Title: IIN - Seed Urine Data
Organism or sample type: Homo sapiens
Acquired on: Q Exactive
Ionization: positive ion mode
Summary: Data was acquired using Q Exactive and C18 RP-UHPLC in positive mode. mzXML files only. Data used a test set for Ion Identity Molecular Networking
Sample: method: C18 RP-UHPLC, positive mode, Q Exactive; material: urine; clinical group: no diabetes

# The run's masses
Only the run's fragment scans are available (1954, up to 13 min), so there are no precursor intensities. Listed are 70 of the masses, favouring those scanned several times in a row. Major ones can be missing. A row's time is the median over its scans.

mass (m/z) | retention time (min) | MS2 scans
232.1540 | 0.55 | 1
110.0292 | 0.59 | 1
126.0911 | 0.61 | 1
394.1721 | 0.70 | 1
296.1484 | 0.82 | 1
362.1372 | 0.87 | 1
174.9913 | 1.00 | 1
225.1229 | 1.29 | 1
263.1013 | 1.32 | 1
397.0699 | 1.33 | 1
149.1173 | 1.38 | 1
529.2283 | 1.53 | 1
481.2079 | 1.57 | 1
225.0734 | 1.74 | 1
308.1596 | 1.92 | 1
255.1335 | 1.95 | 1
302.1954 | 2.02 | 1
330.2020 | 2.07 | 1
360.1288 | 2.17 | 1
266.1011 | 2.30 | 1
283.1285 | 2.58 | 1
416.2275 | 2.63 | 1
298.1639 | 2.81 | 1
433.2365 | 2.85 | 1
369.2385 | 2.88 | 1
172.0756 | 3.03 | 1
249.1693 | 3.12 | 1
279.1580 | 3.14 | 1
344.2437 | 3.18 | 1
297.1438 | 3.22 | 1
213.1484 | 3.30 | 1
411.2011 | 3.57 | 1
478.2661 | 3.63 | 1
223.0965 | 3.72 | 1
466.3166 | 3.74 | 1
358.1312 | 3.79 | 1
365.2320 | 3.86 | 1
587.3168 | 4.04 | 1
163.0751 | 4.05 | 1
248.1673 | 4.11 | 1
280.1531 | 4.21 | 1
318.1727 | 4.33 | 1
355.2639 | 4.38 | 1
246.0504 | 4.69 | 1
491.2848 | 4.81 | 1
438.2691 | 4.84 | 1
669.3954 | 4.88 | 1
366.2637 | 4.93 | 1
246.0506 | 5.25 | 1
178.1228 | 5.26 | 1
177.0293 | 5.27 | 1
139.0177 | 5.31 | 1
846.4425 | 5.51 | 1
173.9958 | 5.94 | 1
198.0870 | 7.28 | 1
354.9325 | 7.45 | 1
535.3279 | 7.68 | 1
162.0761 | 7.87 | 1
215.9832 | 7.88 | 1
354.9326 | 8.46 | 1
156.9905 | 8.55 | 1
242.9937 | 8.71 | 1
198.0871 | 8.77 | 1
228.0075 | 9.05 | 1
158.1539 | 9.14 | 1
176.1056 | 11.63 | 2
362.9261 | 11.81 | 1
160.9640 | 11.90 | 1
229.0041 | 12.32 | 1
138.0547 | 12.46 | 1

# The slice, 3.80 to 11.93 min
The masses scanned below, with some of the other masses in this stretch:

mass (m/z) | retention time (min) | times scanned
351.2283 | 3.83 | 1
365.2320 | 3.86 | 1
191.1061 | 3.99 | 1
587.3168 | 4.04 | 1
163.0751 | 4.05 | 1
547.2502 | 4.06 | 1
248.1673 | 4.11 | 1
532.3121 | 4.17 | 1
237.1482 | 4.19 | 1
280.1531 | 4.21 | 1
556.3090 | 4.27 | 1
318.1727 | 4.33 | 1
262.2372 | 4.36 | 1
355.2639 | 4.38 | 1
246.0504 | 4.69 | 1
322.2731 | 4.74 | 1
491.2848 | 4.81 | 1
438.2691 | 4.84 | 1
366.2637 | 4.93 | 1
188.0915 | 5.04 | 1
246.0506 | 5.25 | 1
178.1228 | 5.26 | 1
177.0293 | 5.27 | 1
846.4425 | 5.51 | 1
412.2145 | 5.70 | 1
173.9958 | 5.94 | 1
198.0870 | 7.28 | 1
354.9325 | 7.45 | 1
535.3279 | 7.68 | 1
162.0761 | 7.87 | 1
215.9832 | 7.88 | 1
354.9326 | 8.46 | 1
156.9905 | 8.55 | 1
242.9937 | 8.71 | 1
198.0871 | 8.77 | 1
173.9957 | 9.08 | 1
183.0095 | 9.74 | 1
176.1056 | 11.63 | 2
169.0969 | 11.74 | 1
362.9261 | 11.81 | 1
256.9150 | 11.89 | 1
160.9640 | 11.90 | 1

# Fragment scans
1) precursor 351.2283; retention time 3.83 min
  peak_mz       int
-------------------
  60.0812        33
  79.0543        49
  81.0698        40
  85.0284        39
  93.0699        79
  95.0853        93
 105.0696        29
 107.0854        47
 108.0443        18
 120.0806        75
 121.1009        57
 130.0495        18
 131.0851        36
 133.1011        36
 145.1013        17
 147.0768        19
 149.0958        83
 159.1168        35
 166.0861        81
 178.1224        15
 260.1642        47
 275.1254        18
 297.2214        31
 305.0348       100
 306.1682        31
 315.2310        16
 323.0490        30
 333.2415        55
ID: Precursor loses C3H9NO2 to 260.1642. Small ions: 159.1168 C12H15+, 145.1013 C11H13+, 133.1011 C10H13+, 131.0851 C10H11+, 130.0495 C5H8NO3+, 121.1009 C9H13+, 120.0806 C8H10N+, 108.0443 C6H6NO+, 107.0854 C8H11+, 105.0696 C8H9+, 95.0853 C7H11+, 93.0699 C7H9+, 85.0284 C4H5O2+, 81.0698 C6H9+, 79.0543 C6H7+, 60.0812 C3H10N+. Often a marker: 120.0806 (phenylalanine immonium), 85.0284 (the acylcarnitine marker); isomers are possible.

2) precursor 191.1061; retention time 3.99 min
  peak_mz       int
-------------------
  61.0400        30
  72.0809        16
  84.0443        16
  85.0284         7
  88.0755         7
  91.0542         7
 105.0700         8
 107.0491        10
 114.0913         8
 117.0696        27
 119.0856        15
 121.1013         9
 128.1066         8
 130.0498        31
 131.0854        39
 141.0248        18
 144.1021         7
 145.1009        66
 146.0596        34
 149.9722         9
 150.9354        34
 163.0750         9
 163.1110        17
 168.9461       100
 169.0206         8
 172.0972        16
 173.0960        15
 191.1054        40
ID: Composition C12H15O2+; not identified further. Much of the strong signal is not assigned to this ion.

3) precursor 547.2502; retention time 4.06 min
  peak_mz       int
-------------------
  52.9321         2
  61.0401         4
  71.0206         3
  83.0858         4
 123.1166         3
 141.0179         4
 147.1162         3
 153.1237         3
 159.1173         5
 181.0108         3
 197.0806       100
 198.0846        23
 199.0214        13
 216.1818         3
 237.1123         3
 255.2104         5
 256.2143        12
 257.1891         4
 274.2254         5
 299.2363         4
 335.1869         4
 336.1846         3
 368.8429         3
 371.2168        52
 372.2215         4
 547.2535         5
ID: Ion formula probably C27H40NaO10+. This ion alone may not settle the call.
Annotated peaks:
  547.2535: C27H40NaO10+ (precursor)
  257.1891: C18H25O+
  255.2104: C19H27+
  199.0214: C6H8NaO6+
  197.0806: C10H13O4+
  159.1173: C12H15+

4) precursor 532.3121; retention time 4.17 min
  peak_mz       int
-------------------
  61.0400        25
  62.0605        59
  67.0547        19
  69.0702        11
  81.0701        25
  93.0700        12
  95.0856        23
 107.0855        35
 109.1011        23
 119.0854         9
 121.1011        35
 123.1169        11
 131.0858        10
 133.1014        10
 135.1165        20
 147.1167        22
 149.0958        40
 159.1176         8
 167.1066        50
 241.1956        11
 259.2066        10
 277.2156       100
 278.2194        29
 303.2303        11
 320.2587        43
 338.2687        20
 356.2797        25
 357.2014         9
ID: Ion formula probably C26H46NO10+.
Annotated peaks:
  356.2797: C20H38NO4+
  338.2687: C20H36NO3+
  320.2587: C20H34NO2+
  303.2303: C20H31O2+
  277.2156: C18H29O2+
  259.2066: C18H27O+
  241.1956: C18H25+
  167.1066: C10H15O2+
  159.1176: C12H15+
  149.0958: C10H13O+
  147.1167: C11H15+
  135.1165: C10H15+
  133.1014: C10H13+
  131.0858: C10H11+
  123.1169: C9H15+
  121.1011: C9H13+
  119.0854: C9H11+
  109.1011: C8H13+
  107.0855: C8H11+
  95.0856: C7H11+
  93.0700: C7H9+
  81.0701: C6H9+
  69.0702: C5H9+
  67.0547: C5H7+
  62.0605: C2H8NO+

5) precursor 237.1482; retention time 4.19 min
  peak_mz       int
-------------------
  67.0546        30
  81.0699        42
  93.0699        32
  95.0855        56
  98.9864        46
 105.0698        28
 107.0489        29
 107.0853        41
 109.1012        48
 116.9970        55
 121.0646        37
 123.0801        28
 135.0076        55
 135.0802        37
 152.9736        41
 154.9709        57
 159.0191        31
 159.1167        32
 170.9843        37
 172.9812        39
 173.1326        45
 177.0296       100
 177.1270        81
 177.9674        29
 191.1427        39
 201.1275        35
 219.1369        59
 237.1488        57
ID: Ion formula probably C14H21O3+.
Annotated peaks:
  237.1488: C14H21O3+ (precursor)
  219.1369: C14H19O2+ loss of H2O
  201.1275: C14H17O+ loss of 2 H2O
  191.1427: C13H19O+ loss of CH2O2
  177.1270: C12H17O+ loss of C2H4O2
  173.1326: C13H17+ loss of CH2O2 + H2O
  159.1167: C12H15+ loss of C2H6O3
  135.0802: C9H11O+
  123.0801: C8H11O+
  121.0646: C8H9O+
  109.1012: C8H13+
  107.0853: C8H11+
  107.0489: C7H7O+
  105.0698: C8H9+
  95.0855: C7H11+
  93.0699: C7H9+
  81.0699: C6H9+
  67.0546: C5H7+

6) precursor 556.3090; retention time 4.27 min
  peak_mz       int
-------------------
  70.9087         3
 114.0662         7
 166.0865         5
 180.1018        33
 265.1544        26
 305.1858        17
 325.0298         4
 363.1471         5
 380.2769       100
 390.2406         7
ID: C26H47NNaO10+; most likely C26H47NO10 as [M+Na]+. No structure assigned. This ion alone may not settle the call.
Annotated peaks:
  380.2769: C20H39NNaO4+
  180.1018: C10H14NO2+
  166.0865: C9H12NO2+

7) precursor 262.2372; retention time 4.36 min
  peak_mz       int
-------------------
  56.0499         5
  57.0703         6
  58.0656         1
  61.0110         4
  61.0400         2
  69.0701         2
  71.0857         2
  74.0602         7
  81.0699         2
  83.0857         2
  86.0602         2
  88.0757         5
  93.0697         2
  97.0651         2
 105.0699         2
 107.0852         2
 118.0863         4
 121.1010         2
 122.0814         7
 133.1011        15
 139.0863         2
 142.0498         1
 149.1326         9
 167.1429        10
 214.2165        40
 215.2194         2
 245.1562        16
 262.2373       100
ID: Ion formula probably C14H32NO3+. This ion alone may not settle the call.
Annotated peaks:
  262.2373: C14H32NO3+ (precursor)
  214.2165: C13H28NO+ loss of CH4O2
  167.1429: C11H19O+
  149.1326: C11H17+
  133.1011: C10H13+
  122.0814: C4H12NO3+
  121.1010: C9H13+
  118.0863: C5H12NO2+
  107.0852: C8H11+
  105.0699: C8H9+
  97.0651: C6H9O+
  93.0697: C7H9+
  88.0757: C4H10NO+
  86.0602: C4H8NO+
  83.0857: C6H11+
  81.0699: C6H9+
  74.0602: C3H8NO+
  69.0701: C5H9+
  57.0703: C4H9+
  56.0499: C3H6N+

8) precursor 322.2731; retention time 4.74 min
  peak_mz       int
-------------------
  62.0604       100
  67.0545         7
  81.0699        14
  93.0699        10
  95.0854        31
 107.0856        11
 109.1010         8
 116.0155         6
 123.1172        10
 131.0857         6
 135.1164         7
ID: Tentatively the lipid NAE 18:3 (C20H35NO2, [M+H]+).
Annotated peaks:
  135.1164: C10H15+
  131.0857: C10H11+
  123.1172: C9H15+
  109.1010: C8H13+
  107.0856: C8H11+
  95.0854: C7H11+
  93.0699: C7H9+
  81.0699: C6H9+
  67.0545: C5H7+
  62.0604: C2H8NO+

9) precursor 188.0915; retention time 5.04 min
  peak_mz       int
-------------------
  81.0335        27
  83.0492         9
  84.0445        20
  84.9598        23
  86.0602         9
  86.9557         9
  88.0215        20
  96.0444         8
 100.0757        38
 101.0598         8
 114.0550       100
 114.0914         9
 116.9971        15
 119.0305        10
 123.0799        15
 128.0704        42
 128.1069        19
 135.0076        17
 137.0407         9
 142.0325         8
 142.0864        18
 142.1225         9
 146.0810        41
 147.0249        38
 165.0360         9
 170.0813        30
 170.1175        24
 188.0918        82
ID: C8H14NO4+; most likely C8H13NO4 as [M+H]+. No structure assigned.
Annotated peaks:
  188.0918: C8H14NO4+ (precursor)
  170.0813: C8H12NO3+ loss of H2O
  146.0810: C6H12NO3+ loss of C2H2O
  142.0864: C7H12NO2+ loss of CH2O2
  128.0704: C6H10NO2+ loss of C2H4O2
  114.0914: C6H12NO+ loss of C2H2O3
  114.0550: C5H8NO2+ loss of C3H6O2
  101.0598: C5H9O2+ loss of C3H5NO2
  100.0757: C5H10NO+ loss of C3H4O3
  96.0444: C5H6NO+ loss of C3H8O3
  86.0602: C4H8NO+
  84.0445: C4H6NO+
  83.0492: C5H7O+
  81.0335: C5H5O+

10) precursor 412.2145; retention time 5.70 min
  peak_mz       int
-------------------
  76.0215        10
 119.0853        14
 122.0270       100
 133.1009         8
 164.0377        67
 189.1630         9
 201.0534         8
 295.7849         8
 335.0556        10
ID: C21H34NO5S+; most likely C21H33NO5S as [M+H]+. No structure assigned. Class: Carboxylic acids and derivatives.
Candidates for C21H33NO5S [M+H]+, with the chance of each:
  CCCCCCCC=CC=CC=CC(CC(=O)O)SCC(NC(C)=O)C(=O)O (in silico) 14%
  CCCCCC=CC=CC=CC(CCCC(=O)O)SCC(NC(C)=O)C(=O)O (in silico) 3%
  other 83%
Annotated peaks:
  189.1630: C14H21+
  164.0377: C5H10NO3S+
  133.1009: C10H13+
  122.0270: C3H8NO2S+
  119.0853: C9H11+
  76.0215: C2H6NS+

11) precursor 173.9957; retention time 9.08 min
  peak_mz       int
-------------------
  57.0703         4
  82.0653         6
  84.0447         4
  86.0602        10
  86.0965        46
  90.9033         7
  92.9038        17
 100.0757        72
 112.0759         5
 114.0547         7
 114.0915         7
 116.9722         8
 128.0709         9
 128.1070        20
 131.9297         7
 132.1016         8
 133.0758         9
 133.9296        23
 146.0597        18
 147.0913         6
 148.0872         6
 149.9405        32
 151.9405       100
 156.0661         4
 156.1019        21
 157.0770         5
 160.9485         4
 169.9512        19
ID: Unknown.

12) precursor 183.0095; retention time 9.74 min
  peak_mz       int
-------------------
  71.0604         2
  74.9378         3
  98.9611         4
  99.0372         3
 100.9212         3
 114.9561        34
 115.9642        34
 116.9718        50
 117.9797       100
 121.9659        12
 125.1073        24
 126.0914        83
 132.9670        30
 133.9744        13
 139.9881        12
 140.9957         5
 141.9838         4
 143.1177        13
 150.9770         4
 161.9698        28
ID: Likely inorganic or metal-containing ion.

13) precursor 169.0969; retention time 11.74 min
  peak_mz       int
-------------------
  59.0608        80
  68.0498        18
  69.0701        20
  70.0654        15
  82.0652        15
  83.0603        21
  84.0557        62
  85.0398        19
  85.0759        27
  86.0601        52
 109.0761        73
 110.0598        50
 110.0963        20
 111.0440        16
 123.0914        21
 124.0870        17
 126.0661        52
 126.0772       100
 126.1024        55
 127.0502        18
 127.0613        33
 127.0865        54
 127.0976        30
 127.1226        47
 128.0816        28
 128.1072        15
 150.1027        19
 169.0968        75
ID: Composition C8H13N2O2+; not identified further.
Annotated peaks:
  169.0968: C8H13N2O2+ (precursor)
  127.0865: C6H11N2O+ loss of C2H2O
  127.0502: C5H7N2O2+ loss of C3H6
  123.0914: C7H11N2+ loss of CH2O2
  111.0440: C6H7O2+ loss of C2H6N2
  110.0963: C7H12N+ loss of CHNO2
  110.0598: C6H8NO+ loss of C2H5NO
  109.0761: C6H9N2+ loss of C2H4O2
  86.0601: C4H8NO+ loss of C4H5NO
  85.0759: C4H9N2+ loss of C4H4O2
  85.0398: C3H5N2O+ loss of C5H8O
  83.0603: C4H7N2+ loss of C4H6O2
  82.0652: C5H8N+ loss of C3H5NO2
  70.0654: C4H8N+ loss of C4H5NO2
  69.0701: C5H9+
  68.0498: C4H6N+
  59.0608: C2H7N2+

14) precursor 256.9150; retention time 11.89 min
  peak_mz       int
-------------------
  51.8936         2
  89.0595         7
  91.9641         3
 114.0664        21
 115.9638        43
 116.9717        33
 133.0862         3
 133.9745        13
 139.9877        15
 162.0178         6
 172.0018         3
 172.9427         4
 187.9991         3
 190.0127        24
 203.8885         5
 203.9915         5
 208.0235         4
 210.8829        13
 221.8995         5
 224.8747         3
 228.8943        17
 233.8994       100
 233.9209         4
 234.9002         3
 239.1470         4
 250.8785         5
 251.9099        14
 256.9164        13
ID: Likely inorganic or metal-containing ion.

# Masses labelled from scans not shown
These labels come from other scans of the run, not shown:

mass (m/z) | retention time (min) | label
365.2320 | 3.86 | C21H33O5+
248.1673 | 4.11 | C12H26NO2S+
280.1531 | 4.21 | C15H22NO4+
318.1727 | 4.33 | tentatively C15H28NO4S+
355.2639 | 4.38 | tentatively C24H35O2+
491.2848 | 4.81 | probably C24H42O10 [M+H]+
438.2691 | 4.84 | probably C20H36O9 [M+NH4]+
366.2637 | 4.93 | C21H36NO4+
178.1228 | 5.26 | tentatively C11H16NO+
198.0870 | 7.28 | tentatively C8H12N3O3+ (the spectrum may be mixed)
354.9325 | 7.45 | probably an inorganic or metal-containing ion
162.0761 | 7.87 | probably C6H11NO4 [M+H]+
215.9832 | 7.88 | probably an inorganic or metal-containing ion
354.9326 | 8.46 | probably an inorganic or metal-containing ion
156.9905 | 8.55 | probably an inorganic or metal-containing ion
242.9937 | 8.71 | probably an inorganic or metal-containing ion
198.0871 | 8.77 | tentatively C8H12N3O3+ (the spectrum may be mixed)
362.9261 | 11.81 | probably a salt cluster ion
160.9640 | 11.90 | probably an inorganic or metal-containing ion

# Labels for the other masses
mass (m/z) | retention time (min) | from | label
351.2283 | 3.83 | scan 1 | unknown
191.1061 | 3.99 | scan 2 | probably C12H15O2+ (the spectrum may be mixed)
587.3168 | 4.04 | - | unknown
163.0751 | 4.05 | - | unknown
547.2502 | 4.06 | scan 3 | tentatively C27H40NaO10+
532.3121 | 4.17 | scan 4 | tentatively C26H46NO10+
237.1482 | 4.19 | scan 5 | tentatively C14H21O3+
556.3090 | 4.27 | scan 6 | probably C26H47NO10 [M+Na]+
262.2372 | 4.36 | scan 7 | tentatively C14H32NO3+
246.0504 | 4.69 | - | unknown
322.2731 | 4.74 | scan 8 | tentatively NAE 18:3, C20H35NO2 [M+H]+
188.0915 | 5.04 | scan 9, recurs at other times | probably C8H13NO4 [M+H]+ (perhaps background, or a peak's tail)
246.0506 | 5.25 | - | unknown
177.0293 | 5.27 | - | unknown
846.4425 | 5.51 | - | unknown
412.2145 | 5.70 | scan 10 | probably C21H33NO5S [M+H]+
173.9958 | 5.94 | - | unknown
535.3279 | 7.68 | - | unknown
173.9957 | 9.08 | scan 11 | unknown
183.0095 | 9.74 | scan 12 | probably an inorganic or metal-containing ion
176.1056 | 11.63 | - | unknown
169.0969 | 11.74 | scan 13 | C8H13N2O2+
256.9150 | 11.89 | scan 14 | probably an inorganic or metal-containing ion